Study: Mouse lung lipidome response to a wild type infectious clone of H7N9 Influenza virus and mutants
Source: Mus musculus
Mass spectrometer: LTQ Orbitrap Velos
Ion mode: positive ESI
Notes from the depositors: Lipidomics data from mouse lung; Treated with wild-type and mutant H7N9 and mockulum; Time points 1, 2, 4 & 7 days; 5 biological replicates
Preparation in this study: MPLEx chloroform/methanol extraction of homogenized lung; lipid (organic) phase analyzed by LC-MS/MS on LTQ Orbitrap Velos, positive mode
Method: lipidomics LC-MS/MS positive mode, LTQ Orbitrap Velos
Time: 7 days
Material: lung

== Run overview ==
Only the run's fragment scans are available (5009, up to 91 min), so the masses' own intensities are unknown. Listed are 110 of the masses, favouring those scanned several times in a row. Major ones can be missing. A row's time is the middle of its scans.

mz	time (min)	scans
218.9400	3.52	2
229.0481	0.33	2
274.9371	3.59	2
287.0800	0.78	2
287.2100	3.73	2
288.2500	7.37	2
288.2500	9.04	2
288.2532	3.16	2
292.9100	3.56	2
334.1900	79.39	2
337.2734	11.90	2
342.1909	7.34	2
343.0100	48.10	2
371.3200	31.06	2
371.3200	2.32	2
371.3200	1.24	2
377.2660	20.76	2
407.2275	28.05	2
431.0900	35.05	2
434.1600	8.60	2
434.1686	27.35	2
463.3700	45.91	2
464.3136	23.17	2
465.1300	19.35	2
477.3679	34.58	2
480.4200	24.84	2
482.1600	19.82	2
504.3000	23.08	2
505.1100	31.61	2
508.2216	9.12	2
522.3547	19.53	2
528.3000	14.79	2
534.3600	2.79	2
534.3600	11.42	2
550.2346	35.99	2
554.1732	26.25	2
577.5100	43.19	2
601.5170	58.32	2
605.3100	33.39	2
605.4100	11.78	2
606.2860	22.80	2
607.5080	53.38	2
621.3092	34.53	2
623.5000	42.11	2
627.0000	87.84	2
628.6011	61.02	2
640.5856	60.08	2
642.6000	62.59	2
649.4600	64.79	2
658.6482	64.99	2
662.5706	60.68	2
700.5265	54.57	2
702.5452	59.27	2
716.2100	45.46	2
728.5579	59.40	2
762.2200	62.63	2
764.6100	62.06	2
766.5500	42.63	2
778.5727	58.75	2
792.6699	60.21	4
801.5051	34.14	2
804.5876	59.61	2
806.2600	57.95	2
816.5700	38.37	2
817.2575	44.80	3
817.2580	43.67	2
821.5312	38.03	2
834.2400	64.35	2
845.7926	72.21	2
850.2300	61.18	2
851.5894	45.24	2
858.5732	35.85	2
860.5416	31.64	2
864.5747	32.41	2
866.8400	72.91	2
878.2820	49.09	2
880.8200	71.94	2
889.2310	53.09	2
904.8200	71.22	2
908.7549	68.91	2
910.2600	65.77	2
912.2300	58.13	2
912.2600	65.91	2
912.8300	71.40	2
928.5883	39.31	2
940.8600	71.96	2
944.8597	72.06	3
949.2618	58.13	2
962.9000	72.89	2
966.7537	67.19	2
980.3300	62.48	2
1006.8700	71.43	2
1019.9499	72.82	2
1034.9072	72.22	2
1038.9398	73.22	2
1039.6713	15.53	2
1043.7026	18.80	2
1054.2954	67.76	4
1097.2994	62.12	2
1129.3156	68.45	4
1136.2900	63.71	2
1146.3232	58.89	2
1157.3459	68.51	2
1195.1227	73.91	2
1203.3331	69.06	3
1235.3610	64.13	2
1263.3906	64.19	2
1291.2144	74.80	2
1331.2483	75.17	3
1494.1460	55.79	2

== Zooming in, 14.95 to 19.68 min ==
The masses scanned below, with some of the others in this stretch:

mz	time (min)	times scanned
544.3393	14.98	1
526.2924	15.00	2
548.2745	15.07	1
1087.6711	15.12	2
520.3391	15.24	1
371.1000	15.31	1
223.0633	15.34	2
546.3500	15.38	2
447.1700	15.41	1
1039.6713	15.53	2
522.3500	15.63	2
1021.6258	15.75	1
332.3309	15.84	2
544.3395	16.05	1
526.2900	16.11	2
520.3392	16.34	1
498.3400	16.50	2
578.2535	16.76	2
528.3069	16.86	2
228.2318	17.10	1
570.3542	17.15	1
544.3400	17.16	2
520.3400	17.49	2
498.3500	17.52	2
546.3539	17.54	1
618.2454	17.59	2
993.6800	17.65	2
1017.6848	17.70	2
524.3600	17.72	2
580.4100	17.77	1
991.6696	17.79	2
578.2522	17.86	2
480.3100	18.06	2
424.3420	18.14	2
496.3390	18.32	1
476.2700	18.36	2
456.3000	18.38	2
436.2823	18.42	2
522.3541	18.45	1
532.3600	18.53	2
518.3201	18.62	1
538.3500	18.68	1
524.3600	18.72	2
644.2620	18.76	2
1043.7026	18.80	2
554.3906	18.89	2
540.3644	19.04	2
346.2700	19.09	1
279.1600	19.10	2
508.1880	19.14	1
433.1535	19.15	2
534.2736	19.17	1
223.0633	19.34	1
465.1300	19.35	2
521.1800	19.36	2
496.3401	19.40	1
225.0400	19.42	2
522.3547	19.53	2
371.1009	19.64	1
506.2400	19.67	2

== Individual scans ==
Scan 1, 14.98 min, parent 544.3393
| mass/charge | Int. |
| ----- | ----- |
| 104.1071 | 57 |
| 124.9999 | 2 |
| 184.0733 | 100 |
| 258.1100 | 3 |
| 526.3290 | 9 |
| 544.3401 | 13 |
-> Lipid: LPC 20:4 (C28H50NO7P, [M+H]+). The chain is known only by its carbons and double bonds.
Peak assignments: 104.1071 = C5H14NO+; 184.0733 = C5H15NO4P+; 526.3290 = C28H49NO6P+ loss of H2O; 544.3401 = C28H51NO7P+ (precursor)

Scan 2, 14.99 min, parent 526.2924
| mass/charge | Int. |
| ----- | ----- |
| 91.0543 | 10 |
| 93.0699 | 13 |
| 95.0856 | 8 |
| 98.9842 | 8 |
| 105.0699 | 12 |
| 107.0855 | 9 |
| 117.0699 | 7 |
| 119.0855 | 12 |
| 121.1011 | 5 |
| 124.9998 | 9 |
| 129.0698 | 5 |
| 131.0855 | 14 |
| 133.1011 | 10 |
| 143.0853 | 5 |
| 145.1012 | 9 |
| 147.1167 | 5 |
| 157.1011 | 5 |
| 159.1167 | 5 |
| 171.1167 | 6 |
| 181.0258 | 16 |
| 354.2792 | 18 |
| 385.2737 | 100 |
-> Fragments are those of a lysophosphatidylethanolamine. Mass fits LPE 22:6, C27H44NO7P, as [M+H]+.
Peak assignments: 91.0543 = C7H7+; 93.0699 = C7H9+; 95.0856 = C7H11+; 98.9842 = H4O4P+; 105.0699 = C8H9+; 107.0855 = C8H11+; 117.0699 = C9H9+; 119.0855 = C9H11+; 121.1011 = C9H13+; 129.0698 = C10H9+; 131.0855 = C10H11+; 133.1011 = C10H13+; 143.0853 = C11H11+; 145.1012 = C11H13+; 147.1167 = C11H15+; 157.1011 = C12H13+; 159.1167 = C12H15+; 171.1167 = C13H15+; 181.0258 = C5H10O5P+; 354.2792 = C24H36NO+; 385.2737 = C25H37O3+

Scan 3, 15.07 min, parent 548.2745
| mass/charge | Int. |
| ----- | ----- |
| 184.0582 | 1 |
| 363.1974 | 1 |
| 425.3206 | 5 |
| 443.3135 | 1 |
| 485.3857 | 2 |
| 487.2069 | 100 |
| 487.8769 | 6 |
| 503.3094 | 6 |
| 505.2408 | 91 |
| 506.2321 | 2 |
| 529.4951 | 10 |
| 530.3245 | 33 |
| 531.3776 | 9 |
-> Comes out with scan 2, and together they fit one molecule, C27H44NO7P, as [M+H]+ there and [M+Na]+ here. The ion is then C27H44NNaO7P+.

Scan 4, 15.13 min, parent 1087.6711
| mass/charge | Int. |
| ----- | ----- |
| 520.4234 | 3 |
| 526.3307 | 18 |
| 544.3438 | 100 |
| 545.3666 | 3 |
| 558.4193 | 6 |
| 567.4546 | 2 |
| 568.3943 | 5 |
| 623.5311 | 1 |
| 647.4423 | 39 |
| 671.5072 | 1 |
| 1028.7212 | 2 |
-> Best ion formula, uncertain: C56H101N2O14P2+. This ion alone may not settle the call. Much of the strong signal is not assigned to this ion.

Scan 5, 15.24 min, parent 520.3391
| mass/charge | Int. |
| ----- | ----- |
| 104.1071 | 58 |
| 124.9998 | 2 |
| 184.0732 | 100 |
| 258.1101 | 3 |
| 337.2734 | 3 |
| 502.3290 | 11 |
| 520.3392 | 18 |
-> Level 3: LPC 18:2 | C26H50NO7P | [M+H]+.
Peak assignments: 104.1071 = C5H14NO+; 184.0732 = C5H15NO4P+; 502.3290 = C26H49NO6P+ loss of H2O; 520.3392 = C26H51NO7P+ (precursor)

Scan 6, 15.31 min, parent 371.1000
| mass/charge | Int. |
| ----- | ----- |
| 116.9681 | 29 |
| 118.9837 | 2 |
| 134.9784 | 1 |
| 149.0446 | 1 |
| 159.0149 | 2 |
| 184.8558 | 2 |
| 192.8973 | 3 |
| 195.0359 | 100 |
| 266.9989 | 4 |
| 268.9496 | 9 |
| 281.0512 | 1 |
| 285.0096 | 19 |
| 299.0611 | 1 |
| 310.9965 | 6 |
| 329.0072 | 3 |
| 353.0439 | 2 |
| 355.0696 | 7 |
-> Likely siloxane background ion. A better scan would help confirm this. (p = 0.93)

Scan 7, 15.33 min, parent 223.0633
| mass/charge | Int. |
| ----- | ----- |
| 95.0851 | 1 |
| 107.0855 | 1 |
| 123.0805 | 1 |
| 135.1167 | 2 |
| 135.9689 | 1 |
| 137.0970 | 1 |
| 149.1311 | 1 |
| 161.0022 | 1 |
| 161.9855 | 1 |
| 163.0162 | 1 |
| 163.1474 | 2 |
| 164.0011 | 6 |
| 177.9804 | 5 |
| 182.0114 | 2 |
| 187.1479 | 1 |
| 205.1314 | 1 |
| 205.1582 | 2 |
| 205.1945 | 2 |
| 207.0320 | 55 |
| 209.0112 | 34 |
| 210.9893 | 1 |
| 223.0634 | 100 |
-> Likely siloxane background ion. (p = 0.95)

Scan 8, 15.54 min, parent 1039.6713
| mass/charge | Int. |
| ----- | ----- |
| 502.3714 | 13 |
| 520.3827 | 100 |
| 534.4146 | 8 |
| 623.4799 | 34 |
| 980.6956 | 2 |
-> Best ion formula, uncertain: C52H101N2O14P2+. A better scan would help confirm this. Much of the strong signal is not assigned to this ion.

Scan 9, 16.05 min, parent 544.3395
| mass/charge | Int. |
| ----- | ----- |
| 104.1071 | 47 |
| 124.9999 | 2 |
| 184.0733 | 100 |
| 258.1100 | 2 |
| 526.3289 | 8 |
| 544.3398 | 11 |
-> Level 3: LPC 20:4 | C28H50NO7P | [M+H]+.
Peak assignments: 104.1071 = C5H14NO+; 184.0733 = C5H15NO4P+; 526.3289 = C28H49NO6P+ loss of H2O; 544.3398 = C28H51NO7P+ (precursor)

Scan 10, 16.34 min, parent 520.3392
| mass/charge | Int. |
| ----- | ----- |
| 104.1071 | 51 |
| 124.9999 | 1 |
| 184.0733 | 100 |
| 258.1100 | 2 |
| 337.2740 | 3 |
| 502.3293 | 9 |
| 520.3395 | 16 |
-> Level 3: LPC 18:2 | C26H50NO7P | [M+H]+.
Peak assignments: 104.1071 = C5H14NO+; 184.0733 = C5H15NO4P+; 502.3293 = C26H49NO6P+ loss of H2O; 520.3395 = C26H51NO7P+ (precursor)

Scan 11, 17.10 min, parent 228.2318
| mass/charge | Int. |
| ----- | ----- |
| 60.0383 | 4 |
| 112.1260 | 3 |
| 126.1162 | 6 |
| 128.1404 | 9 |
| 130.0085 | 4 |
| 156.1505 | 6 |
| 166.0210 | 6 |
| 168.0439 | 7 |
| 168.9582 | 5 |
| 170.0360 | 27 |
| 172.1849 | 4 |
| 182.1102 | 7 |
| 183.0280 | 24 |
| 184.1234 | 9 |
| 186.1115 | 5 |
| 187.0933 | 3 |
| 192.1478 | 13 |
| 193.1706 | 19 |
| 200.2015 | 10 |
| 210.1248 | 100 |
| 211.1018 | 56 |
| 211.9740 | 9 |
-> Best ion formula, uncertain: C14H30NO+. Much of the strong signal is not assigned to this ion.

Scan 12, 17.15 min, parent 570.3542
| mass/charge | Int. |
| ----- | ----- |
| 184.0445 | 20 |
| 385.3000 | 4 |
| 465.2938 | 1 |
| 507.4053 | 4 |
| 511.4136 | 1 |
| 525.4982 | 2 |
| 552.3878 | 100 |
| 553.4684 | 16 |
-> Ion formula C30H53NO7P+; adduct and structure open. A better scan would help confirm this. Much of the strong signal is not assigned to this ion.

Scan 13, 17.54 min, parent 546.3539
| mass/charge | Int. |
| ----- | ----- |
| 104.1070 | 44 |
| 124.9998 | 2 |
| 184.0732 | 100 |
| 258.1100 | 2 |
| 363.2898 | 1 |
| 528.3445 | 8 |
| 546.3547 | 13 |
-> lysophosphatidylcholine; LPC 20:3; C28H52NO7P; [M+H]+.
Peak assignments: 104.1070 = C5H14NO+; 184.0732 = C5H15NO4P+; 528.3445 = C28H51NO6P+ loss of H2O; 546.3547 = C28H53NO7P+ (precursor)

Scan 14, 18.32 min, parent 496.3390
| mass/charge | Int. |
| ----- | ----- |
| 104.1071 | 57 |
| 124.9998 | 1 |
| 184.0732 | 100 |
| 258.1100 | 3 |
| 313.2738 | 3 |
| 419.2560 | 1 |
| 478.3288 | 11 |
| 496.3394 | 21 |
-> Lipid: LPC 16:0 (C24H50NO7P, [M+H]+).
Peak assignments: 104.1071 = C5H14NO+; 184.0732 = C5H15NO4P+; 478.3288 = C24H49NO6P+ loss of H2O; 496.3394 = C24H51NO7P+ (precursor)

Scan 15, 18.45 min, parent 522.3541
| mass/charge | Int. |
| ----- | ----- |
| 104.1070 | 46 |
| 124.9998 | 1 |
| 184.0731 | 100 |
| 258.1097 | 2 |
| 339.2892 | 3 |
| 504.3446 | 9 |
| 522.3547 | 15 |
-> lysophosphatidylcholine; LPC 18:1; C26H52NO7P; [M+H]+.
Peak assignments: 104.1070 = C5H14NO+; 184.0731 = C5H15NO4P+; 504.3446 = C26H51NO6P+ loss of H2O; 522.3547 = C26H53NO7P+ (precursor)

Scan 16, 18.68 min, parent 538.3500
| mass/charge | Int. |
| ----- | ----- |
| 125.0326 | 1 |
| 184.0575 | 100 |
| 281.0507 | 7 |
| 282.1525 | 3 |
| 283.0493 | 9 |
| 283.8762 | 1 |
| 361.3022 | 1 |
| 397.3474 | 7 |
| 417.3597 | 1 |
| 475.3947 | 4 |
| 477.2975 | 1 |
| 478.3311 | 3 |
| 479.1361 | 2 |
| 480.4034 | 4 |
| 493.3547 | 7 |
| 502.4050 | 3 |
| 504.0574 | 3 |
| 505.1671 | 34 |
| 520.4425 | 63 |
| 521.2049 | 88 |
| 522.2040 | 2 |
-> Ion formula C26H53NO8P+; adduct and structure open. A better scan would help confirm this. Much of the strong signal is not assigned to this ion.

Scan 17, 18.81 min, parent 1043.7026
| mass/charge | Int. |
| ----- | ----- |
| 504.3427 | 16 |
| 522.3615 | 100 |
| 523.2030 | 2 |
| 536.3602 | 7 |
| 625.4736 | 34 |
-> Ion formula C52H105N2O14P2+; adduct and structure open. A better scan would help confirm this. Much of the strong signal is not assigned to this ion.

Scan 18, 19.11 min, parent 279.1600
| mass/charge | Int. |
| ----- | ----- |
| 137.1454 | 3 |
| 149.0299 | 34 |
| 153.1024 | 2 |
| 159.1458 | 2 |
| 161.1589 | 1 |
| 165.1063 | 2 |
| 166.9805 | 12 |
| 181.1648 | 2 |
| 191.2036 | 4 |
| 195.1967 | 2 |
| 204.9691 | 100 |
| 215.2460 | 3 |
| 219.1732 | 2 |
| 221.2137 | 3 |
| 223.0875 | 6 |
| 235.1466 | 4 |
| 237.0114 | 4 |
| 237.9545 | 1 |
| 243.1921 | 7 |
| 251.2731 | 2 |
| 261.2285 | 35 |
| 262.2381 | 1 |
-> Best ion formula, uncertain: C16H23O4+. A better scan would help confirm this. Much of the strong signal is not assigned to this ion.

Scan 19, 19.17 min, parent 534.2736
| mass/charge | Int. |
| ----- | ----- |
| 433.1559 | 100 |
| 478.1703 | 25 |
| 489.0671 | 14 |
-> Best ion formula, uncertain: C34H36N3O3+. (p = 0.51).
Peak assignments: 433.1559 = C28H21N2O3+

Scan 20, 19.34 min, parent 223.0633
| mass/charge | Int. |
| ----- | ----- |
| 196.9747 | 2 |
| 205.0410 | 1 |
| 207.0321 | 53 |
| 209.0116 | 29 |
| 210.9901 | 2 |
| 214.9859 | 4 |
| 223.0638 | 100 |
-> Likely siloxane background ion. (p = 0.95)

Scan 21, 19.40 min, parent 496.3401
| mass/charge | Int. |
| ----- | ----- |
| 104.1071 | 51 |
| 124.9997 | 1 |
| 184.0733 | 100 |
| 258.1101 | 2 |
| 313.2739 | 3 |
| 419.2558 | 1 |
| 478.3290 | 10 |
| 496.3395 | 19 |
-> [M+H]+ of LPC 16:0, C24H50NO7P (rule-based lipid annotation). The spectrum gives chain length, not branching or attachment site.
Peak assignments: 104.1071 = C5H14NO+; 184.0733 = C5H15NO4P+; 478.3290 = C24H49NO6P+ loss of H2O; 496.3395 = C24H51NO7P+ (precursor)

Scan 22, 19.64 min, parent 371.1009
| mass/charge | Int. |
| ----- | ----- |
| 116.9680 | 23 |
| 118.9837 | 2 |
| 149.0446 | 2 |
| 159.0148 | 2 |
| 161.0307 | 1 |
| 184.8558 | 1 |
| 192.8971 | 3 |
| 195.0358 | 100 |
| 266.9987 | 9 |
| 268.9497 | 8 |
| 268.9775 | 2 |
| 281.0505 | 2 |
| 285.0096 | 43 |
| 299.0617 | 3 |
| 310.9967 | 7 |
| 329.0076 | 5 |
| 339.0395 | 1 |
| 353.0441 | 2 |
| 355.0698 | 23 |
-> Likely siloxane background ion. (p = 0.95)

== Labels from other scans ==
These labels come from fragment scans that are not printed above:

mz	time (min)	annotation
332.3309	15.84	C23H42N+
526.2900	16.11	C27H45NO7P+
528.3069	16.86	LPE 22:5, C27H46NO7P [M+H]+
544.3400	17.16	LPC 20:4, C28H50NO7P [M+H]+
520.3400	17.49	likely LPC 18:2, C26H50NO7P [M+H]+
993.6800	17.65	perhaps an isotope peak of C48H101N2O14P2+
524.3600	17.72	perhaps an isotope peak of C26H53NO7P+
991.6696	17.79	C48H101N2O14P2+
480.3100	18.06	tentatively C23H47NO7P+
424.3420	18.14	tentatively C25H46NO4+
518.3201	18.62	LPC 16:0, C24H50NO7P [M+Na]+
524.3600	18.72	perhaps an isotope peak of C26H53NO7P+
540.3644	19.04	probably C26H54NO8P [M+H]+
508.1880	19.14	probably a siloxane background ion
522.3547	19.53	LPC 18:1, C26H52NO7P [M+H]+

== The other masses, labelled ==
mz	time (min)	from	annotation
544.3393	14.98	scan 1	LPC 20:4, C28H50NO7P [M+H]+
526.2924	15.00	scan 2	LPE 22:6, C27H44NO7P [M+H]+
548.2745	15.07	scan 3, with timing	probably [M+Na]+ of the molecule that gives 526.2924 (LPE 22:6)
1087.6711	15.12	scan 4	tentatively C56H101N2O14P2+ (the spectrum may be mixed)
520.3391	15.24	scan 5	LPC 18:2, C26H50NO7P [M+H]+
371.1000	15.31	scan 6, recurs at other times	probably a siloxane background ion (perhaps background, or a peak's tail)
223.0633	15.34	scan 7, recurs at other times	probably a siloxane background ion (perhaps background, or a peak's tail)
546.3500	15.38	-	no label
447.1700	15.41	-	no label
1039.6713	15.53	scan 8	tentatively C52H101N2O14P2+ (the spectrum may be mixed)
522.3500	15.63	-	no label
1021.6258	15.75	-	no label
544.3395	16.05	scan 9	LPC 20:4, C28H50NO7P [M+H]+
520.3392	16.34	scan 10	LPC 18:2, C26H50NO7P [M+H]+
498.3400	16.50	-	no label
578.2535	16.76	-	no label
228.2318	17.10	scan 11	tentatively C14H30NO+ (the spectrum may be mixed)
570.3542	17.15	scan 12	probably C30H53NO7P+ (the spectrum may be mixed)
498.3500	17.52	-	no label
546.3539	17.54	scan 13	LPC 20:3, C28H52NO7P [M+H]+
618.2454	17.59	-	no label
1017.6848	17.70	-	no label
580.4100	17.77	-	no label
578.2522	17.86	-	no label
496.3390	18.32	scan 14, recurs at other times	LPC 16:0, C24H50NO7P [M+H]+ (perhaps background, or a peak's tail)
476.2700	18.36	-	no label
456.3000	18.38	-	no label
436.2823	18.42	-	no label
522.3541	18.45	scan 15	LPC 18:1, C26H52NO7P [M+H]+
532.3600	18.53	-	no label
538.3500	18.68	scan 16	probably C26H53NO8P+ (the spectrum may be mixed)
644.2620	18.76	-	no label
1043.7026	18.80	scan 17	probably C52H105N2O14P2+ (the spectrum may be mixed)
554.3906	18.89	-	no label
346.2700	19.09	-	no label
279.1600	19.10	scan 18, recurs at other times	tentatively C16H23O4+ (the spectrum may be mixed) (perhaps background, or a peak's tail)
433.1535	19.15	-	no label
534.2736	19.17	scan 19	tentatively C34H36N3O3+
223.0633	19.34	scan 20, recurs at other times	probably a siloxane background ion (perhaps background, or a peak's tail)
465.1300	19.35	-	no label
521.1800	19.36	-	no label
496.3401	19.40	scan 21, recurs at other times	LPC 16:0, C24H50NO7P [M+H]+ (perhaps background, or a peak's tail)
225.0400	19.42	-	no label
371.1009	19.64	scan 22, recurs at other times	probably a siloxane background ion (perhaps background, or a peak's tail)
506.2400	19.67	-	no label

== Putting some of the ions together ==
- At 15.00 min, 2 masses probably come from one molecule, LPE 22:6 (C27H44NO7P): 526.2924 [M+H]+ and 548.2745 [M+Na]+.